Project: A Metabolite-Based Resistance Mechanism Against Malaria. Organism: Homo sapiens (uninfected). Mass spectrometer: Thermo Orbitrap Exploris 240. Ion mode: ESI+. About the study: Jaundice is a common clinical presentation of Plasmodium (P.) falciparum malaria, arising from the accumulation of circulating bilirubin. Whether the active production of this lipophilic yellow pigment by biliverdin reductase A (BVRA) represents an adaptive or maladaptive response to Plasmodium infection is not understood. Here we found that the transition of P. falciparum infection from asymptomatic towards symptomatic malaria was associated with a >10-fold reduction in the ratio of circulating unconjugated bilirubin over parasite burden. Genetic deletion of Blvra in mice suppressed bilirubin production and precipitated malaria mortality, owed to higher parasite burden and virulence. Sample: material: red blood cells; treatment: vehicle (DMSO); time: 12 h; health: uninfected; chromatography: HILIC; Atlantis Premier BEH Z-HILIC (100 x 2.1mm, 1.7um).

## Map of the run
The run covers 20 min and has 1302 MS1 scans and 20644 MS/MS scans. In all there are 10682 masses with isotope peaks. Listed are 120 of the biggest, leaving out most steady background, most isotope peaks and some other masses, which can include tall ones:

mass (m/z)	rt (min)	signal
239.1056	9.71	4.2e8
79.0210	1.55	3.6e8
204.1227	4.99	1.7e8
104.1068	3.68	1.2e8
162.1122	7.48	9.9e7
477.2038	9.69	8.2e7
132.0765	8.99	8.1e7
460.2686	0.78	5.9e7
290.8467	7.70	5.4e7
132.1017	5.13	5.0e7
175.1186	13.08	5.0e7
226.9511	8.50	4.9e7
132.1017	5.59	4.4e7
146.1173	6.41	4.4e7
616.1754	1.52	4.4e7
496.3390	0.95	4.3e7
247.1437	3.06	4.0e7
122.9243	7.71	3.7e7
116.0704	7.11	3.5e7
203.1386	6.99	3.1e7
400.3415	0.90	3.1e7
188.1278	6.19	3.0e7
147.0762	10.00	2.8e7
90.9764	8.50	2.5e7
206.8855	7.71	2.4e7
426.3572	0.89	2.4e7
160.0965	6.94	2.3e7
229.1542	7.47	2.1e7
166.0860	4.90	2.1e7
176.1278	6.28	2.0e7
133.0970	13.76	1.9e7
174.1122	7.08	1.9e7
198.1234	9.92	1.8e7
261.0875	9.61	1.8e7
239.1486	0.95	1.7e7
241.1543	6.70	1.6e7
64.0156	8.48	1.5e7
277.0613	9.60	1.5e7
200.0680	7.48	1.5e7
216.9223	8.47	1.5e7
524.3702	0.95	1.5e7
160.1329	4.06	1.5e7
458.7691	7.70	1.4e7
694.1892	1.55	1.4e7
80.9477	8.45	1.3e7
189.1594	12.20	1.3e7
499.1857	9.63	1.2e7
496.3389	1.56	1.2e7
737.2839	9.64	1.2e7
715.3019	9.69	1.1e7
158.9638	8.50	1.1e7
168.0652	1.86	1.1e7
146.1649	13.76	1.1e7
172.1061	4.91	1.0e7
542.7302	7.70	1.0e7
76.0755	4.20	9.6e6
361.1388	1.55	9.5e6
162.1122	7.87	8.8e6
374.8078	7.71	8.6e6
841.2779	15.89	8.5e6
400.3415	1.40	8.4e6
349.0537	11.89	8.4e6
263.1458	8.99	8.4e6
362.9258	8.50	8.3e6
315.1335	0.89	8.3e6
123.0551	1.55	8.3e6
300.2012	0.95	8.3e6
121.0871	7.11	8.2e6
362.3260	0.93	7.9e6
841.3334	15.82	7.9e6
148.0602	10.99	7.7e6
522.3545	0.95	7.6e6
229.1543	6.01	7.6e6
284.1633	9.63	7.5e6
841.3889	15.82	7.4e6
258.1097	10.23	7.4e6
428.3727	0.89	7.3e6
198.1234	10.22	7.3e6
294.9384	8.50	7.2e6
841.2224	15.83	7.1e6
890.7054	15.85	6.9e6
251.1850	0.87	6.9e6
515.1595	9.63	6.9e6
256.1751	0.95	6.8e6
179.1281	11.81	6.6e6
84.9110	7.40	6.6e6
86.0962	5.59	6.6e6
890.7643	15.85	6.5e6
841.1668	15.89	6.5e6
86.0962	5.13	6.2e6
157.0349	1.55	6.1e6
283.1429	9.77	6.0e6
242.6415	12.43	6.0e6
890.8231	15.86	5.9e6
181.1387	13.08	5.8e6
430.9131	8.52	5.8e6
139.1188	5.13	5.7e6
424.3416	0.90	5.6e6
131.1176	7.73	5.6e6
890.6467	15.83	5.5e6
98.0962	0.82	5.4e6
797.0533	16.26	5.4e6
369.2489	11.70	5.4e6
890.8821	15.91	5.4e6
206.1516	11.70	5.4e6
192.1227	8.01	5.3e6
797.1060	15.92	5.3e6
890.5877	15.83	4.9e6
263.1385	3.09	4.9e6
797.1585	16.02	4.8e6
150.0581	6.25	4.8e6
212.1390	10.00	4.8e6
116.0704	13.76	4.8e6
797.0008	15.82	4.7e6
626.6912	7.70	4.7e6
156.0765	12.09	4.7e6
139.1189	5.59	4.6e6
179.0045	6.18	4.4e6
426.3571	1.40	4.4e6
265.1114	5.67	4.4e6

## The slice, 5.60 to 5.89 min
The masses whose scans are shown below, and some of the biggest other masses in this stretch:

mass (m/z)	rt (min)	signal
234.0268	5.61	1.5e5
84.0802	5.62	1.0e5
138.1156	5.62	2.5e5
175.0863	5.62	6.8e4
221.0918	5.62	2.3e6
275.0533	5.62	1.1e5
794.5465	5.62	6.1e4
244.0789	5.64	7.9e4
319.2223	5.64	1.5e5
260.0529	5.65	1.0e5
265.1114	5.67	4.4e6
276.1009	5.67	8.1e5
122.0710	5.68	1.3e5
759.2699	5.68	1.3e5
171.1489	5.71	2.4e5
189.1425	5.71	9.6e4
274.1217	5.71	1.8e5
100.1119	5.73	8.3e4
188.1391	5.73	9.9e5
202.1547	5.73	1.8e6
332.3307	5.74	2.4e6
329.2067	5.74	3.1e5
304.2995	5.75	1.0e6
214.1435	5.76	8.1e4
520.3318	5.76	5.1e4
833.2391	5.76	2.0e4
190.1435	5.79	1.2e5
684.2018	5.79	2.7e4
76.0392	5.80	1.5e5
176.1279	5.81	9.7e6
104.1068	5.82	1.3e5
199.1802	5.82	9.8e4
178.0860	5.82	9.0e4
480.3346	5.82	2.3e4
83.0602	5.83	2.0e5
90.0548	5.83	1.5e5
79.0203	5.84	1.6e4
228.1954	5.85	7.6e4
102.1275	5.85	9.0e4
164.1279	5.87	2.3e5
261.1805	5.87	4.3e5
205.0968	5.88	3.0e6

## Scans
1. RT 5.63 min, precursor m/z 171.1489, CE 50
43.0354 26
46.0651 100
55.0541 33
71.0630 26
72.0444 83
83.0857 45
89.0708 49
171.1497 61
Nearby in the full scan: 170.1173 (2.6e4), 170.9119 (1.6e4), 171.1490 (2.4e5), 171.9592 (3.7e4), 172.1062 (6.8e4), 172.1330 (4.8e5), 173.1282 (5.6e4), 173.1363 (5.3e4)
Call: Best structure, with high confidence: 3-Cyclohexyl-1,1-dimethylurea, CN(C)C(=O)NC1CCCCC1 (C9H18N2O, [M+H]+). Estimated probability 0.91. Likely class: Organic carbonic acids and derivatives.
Structure candidates for C9H18N2O [M+H]+, most likely first: 3-Cyclohexyl-1,1-dimethylurea, CN(C)C(=O)NC1CCCCC1 91%; something else 9%

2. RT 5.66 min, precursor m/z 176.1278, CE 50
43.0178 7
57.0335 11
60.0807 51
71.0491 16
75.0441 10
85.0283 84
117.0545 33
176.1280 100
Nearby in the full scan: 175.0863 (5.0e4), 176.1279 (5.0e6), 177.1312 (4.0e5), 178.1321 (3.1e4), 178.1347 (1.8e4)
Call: Composition C8H18NO3+; not identified further. Estimated probability 1.00.

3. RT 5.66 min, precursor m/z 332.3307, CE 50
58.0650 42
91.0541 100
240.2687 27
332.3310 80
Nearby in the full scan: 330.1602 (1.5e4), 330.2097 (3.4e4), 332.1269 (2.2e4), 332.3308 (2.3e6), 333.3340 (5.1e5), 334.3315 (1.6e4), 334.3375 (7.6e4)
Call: Benzyl-dimethyl-tetradecylammonium, CCCCCCCCCCCCCC[N+](C)(C)Cc1ccccc1 or a close isomer (C23H42N, [M]+). Estimated probability 0.97.

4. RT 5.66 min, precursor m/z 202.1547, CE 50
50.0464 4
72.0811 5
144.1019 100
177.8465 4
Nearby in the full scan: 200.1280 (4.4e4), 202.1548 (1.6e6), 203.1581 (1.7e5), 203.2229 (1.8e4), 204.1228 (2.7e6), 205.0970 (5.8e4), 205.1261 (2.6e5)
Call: Composition C9H20N3O2+; not identified further. Estimated probability 0.92.

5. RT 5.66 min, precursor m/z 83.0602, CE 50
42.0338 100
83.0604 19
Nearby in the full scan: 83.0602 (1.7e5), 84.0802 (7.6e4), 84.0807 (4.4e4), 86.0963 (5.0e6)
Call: Composition C4H7N2+; not identified further. Estimated probability 1.00.

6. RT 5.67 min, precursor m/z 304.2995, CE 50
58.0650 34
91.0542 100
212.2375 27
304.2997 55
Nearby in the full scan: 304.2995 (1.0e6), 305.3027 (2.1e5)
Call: Benzododecinium, CCCCCCCCCCCC[N+](C)(C)Cc1ccccc1 or a close isomer (C21H38N, [M]+). Estimated probability 0.97. Likely class: Benzene and substituted derivatives.

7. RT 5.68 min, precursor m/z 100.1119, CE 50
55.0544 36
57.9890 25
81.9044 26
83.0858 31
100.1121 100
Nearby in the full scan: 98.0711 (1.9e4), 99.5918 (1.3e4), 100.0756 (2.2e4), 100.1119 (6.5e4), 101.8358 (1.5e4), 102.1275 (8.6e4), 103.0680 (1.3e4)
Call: Composition C6H14N+; not identified further. Estimated probability 1.00.

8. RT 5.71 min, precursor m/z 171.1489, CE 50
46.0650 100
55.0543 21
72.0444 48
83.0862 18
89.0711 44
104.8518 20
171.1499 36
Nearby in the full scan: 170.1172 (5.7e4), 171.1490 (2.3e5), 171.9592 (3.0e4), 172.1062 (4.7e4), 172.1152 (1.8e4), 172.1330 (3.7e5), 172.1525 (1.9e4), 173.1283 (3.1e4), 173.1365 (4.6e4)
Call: Best structure, with high confidence: 3-Cyclohexyl-1,1-dimethylurea, CN(C)C(=O)NC1CCCCC1 (C9H18N2O, [M+H]+). Estimated probability 0.92.
Structure candidates for C9H18N2O [M+H]+, most likely first: 3-Cyclohexyl-1,1-dimethylurea, CN(C)C(=O)NC1CCCCC1 92%; something else 8%

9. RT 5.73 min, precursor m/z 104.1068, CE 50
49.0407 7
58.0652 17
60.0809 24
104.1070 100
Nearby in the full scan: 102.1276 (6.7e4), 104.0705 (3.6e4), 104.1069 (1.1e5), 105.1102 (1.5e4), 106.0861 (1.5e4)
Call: Composition C5H14NO+; not identified further. Estimated probability 1.00. Likely class: Organonitrogen compounds.

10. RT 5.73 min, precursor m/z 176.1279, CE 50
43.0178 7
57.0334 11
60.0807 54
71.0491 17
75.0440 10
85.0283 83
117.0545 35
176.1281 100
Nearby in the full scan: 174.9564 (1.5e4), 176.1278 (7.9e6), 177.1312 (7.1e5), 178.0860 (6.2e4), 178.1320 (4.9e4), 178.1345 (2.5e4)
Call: Composition C8H18NO3+; not identified further. Estimated probability 1.00.

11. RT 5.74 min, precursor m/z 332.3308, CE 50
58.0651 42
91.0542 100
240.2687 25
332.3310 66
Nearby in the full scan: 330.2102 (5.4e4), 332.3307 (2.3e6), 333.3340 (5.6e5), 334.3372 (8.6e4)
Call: Benzyl-dimethyl-tetradecylammonium, CCCCCCCCCCCCCC[N+](C)(C)Cc1ccccc1 or a close isomer (C23H42N, [M]+). Estimated probability 0.97. Likely class: Benzene and substituted derivatives.

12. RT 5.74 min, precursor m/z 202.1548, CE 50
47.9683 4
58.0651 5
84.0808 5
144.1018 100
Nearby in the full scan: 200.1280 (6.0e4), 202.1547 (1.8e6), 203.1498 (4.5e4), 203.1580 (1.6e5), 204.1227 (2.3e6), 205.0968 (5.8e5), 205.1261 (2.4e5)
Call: Composition C9H20N3O2+; not identified further. Estimated probability 0.97.

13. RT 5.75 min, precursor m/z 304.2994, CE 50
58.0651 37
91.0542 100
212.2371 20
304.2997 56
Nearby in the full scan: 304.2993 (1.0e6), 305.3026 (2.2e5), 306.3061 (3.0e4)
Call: Benzododecinium, CCCCCCCCCCCC[N+](C)(C)Cc1ccccc1 or a close isomer (C21H38N, [M]+). Estimated probability 0.97. Likely class: Benzene and substituted derivatives.

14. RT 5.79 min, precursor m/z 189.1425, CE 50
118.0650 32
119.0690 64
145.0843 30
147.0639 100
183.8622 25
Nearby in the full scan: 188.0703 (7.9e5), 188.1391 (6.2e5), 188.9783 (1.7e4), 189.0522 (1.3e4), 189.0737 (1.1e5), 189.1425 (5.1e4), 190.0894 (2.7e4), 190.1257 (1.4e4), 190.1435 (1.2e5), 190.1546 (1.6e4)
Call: Reads as siloxane background ion. Estimated probability 0.95. The spectrum may be mixed.

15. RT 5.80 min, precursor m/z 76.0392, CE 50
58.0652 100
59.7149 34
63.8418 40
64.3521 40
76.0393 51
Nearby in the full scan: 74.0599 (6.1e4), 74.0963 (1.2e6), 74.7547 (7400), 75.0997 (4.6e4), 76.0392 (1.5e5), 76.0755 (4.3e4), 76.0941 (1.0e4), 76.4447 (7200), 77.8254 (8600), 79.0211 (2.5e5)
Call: Composition C2H6NO2+; not identified further. A better scan would help confirm this. Much of the strong signal is not assigned to this ion.

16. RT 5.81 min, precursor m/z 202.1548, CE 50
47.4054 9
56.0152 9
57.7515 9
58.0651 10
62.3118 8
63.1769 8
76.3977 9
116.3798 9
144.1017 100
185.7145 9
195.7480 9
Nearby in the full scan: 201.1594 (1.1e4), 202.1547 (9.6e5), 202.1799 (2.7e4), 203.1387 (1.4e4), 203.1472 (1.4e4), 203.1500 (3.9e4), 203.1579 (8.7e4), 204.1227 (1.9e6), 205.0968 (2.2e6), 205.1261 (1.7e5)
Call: Composition C9H20N3O2+; not identified further. Estimated probability 0.97.

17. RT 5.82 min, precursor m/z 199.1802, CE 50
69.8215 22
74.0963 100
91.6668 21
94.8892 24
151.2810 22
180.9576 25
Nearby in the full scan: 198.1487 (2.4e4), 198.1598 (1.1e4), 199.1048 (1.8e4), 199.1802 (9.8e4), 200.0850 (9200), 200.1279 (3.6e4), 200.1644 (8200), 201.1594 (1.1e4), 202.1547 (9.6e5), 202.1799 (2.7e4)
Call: C11H23N2O+; most likely C11H22N2O as [M+H]+. No structure assigned. Much of the strong signal is not assigned to this ion.

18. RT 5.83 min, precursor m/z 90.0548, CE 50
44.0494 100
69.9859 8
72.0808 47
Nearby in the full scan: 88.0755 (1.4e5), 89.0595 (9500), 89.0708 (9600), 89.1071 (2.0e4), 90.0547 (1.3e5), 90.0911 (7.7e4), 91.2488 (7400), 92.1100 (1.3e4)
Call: Losses from the precursor: CH2O2 to 44.0494. C3H8NO2+; most likely C3H7NO2 as [M+H]+. No structure assigned. Estimated probability 0.83.
Structure candidates for C3H7NO2 [M+H]+, most likely first: beta-Alanine, NCCC(=O)O 14%; Alanine, CC(N)C(=O)O 4%; Sarcosine, CNCC(=O)O 4%; something else 78%

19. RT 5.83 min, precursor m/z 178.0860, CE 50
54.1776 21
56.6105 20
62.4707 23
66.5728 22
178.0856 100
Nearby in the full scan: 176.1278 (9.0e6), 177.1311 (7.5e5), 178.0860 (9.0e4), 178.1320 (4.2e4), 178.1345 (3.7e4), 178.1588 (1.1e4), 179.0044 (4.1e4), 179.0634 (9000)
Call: Ion formula probably C10H12NO2+. A better scan would help confirm this.

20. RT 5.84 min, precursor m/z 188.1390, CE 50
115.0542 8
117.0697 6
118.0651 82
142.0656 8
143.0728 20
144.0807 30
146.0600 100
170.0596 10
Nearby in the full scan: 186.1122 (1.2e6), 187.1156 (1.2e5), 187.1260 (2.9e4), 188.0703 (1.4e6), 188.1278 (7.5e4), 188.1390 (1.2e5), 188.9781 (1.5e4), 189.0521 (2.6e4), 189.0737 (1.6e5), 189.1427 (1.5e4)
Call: Unassigned. The spectrum may be mixed.

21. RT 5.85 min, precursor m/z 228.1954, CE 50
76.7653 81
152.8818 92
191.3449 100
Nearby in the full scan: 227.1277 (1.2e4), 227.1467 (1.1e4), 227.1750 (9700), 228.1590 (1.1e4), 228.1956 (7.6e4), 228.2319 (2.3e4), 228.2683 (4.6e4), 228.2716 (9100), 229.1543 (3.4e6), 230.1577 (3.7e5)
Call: Composition C13H26NO2+; not identified further. A better scan would help confirm this. The spectrum may be mixed.

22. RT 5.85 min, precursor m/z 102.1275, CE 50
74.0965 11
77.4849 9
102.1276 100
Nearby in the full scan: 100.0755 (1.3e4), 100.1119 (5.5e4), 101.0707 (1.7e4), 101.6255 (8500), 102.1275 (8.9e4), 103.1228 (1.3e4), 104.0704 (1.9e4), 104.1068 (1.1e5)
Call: Losses from the precursor: C2H4 to 74.0965. Likely Triethylamine, CCN(CC)CC (C6H15N, [M+H]+). Estimated probability 0.72. Likely class: Organonitrogen compounds. A better scan would help confirm this.
Structure candidates for C6H15N [M+H]+, most likely first: Triethylamine, CCN(CC)CC 72%; something else 28%

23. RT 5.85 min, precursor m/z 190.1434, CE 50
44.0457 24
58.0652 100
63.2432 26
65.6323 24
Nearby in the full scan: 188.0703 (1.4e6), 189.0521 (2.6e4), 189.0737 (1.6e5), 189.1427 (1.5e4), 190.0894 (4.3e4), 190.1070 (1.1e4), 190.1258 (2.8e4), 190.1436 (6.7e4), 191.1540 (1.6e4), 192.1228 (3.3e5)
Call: C9H20NO3+; most likely C9H19NO3 as [M+H]+. No structure assigned. A better scan would help confirm this. Estimated probability 0.74. The spectrum may be mixed.

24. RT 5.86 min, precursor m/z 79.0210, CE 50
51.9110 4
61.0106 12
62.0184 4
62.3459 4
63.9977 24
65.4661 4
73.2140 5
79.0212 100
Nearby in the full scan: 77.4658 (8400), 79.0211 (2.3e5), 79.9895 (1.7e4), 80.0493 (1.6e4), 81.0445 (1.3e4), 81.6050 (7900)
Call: Losses from the precursor: H2O to 61.0106. Likely Dimethyl sulfoxide, C[S+](C)[O-] (C2H6OS, [M+H]+). Estimated probability 0.90.
Structure candidates for C2H6OS [M+H]+, most likely first: Dimethyl sulfoxide, C[S+](C)[O-] 90%; something else 10%

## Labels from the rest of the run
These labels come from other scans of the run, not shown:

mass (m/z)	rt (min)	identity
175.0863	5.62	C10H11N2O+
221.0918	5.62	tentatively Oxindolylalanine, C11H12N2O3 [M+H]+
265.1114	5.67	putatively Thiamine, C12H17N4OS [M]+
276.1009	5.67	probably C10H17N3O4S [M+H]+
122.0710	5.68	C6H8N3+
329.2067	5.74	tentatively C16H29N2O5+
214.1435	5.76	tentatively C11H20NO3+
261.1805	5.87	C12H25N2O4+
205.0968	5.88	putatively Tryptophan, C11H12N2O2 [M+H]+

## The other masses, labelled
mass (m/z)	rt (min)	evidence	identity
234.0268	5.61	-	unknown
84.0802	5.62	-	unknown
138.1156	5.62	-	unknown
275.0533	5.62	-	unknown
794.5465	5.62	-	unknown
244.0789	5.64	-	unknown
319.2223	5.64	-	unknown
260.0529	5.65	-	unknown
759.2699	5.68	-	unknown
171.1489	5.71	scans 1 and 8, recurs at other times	3-Cyclohexyl-1,1-dimethylurea, C9H18N2O [M+H]+ (perhaps background, or a peak's tail)
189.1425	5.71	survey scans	probably an isotope peak of 188.1391
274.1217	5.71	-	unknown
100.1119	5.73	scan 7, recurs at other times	C6H14N+ (perhaps background, or a peak's tail)
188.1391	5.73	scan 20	unknown
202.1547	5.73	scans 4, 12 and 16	C9H20N3O2+
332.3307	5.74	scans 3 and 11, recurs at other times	Benzyl-dimethyl-tetradecylammonium or an isomer, C23H42N [M]+, usually a lab contaminant (perhaps background, or a peak's tail)
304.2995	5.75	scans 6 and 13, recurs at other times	Benzododecinium or an isomer, C21H38N [M]+, usually a lab contaminant (perhaps background, or a peak's tail)
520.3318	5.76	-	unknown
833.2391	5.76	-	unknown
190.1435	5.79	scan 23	probably C9H19NO3 [M+H]+ (the spectrum may be mixed)
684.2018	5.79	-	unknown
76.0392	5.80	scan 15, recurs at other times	probably C2H6NO2+ (the spectrum may be mixed) (perhaps background, or a peak's tail)
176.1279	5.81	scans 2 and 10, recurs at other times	C8H18NO3+ (perhaps background, or a peak's tail)
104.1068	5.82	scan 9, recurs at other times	C5H14NO+ (perhaps background, or a peak's tail)
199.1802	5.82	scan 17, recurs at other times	probably C11H22N2O [M+H]+ (the spectrum may be mixed) (perhaps background, or a peak's tail)
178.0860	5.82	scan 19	tentatively C10H12NO2+
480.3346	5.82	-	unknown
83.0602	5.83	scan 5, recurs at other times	C4H7N2+ (perhaps background, or a peak's tail)
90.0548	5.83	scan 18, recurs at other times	probably C3H7NO2 [M+H]+ (perhaps background, or a peak's tail)
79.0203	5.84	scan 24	likely Dimethyl sulfoxide, C2H6OS [M+H]+, usually a lab contaminant
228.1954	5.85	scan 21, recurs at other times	probably C13H26NO2+ (the spectrum may be mixed) (perhaps background, or a peak's tail)
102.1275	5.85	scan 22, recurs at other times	likely Triethylamine, C6H15N [M+H]+, usually a lab contaminant (perhaps background, or a peak's tail)
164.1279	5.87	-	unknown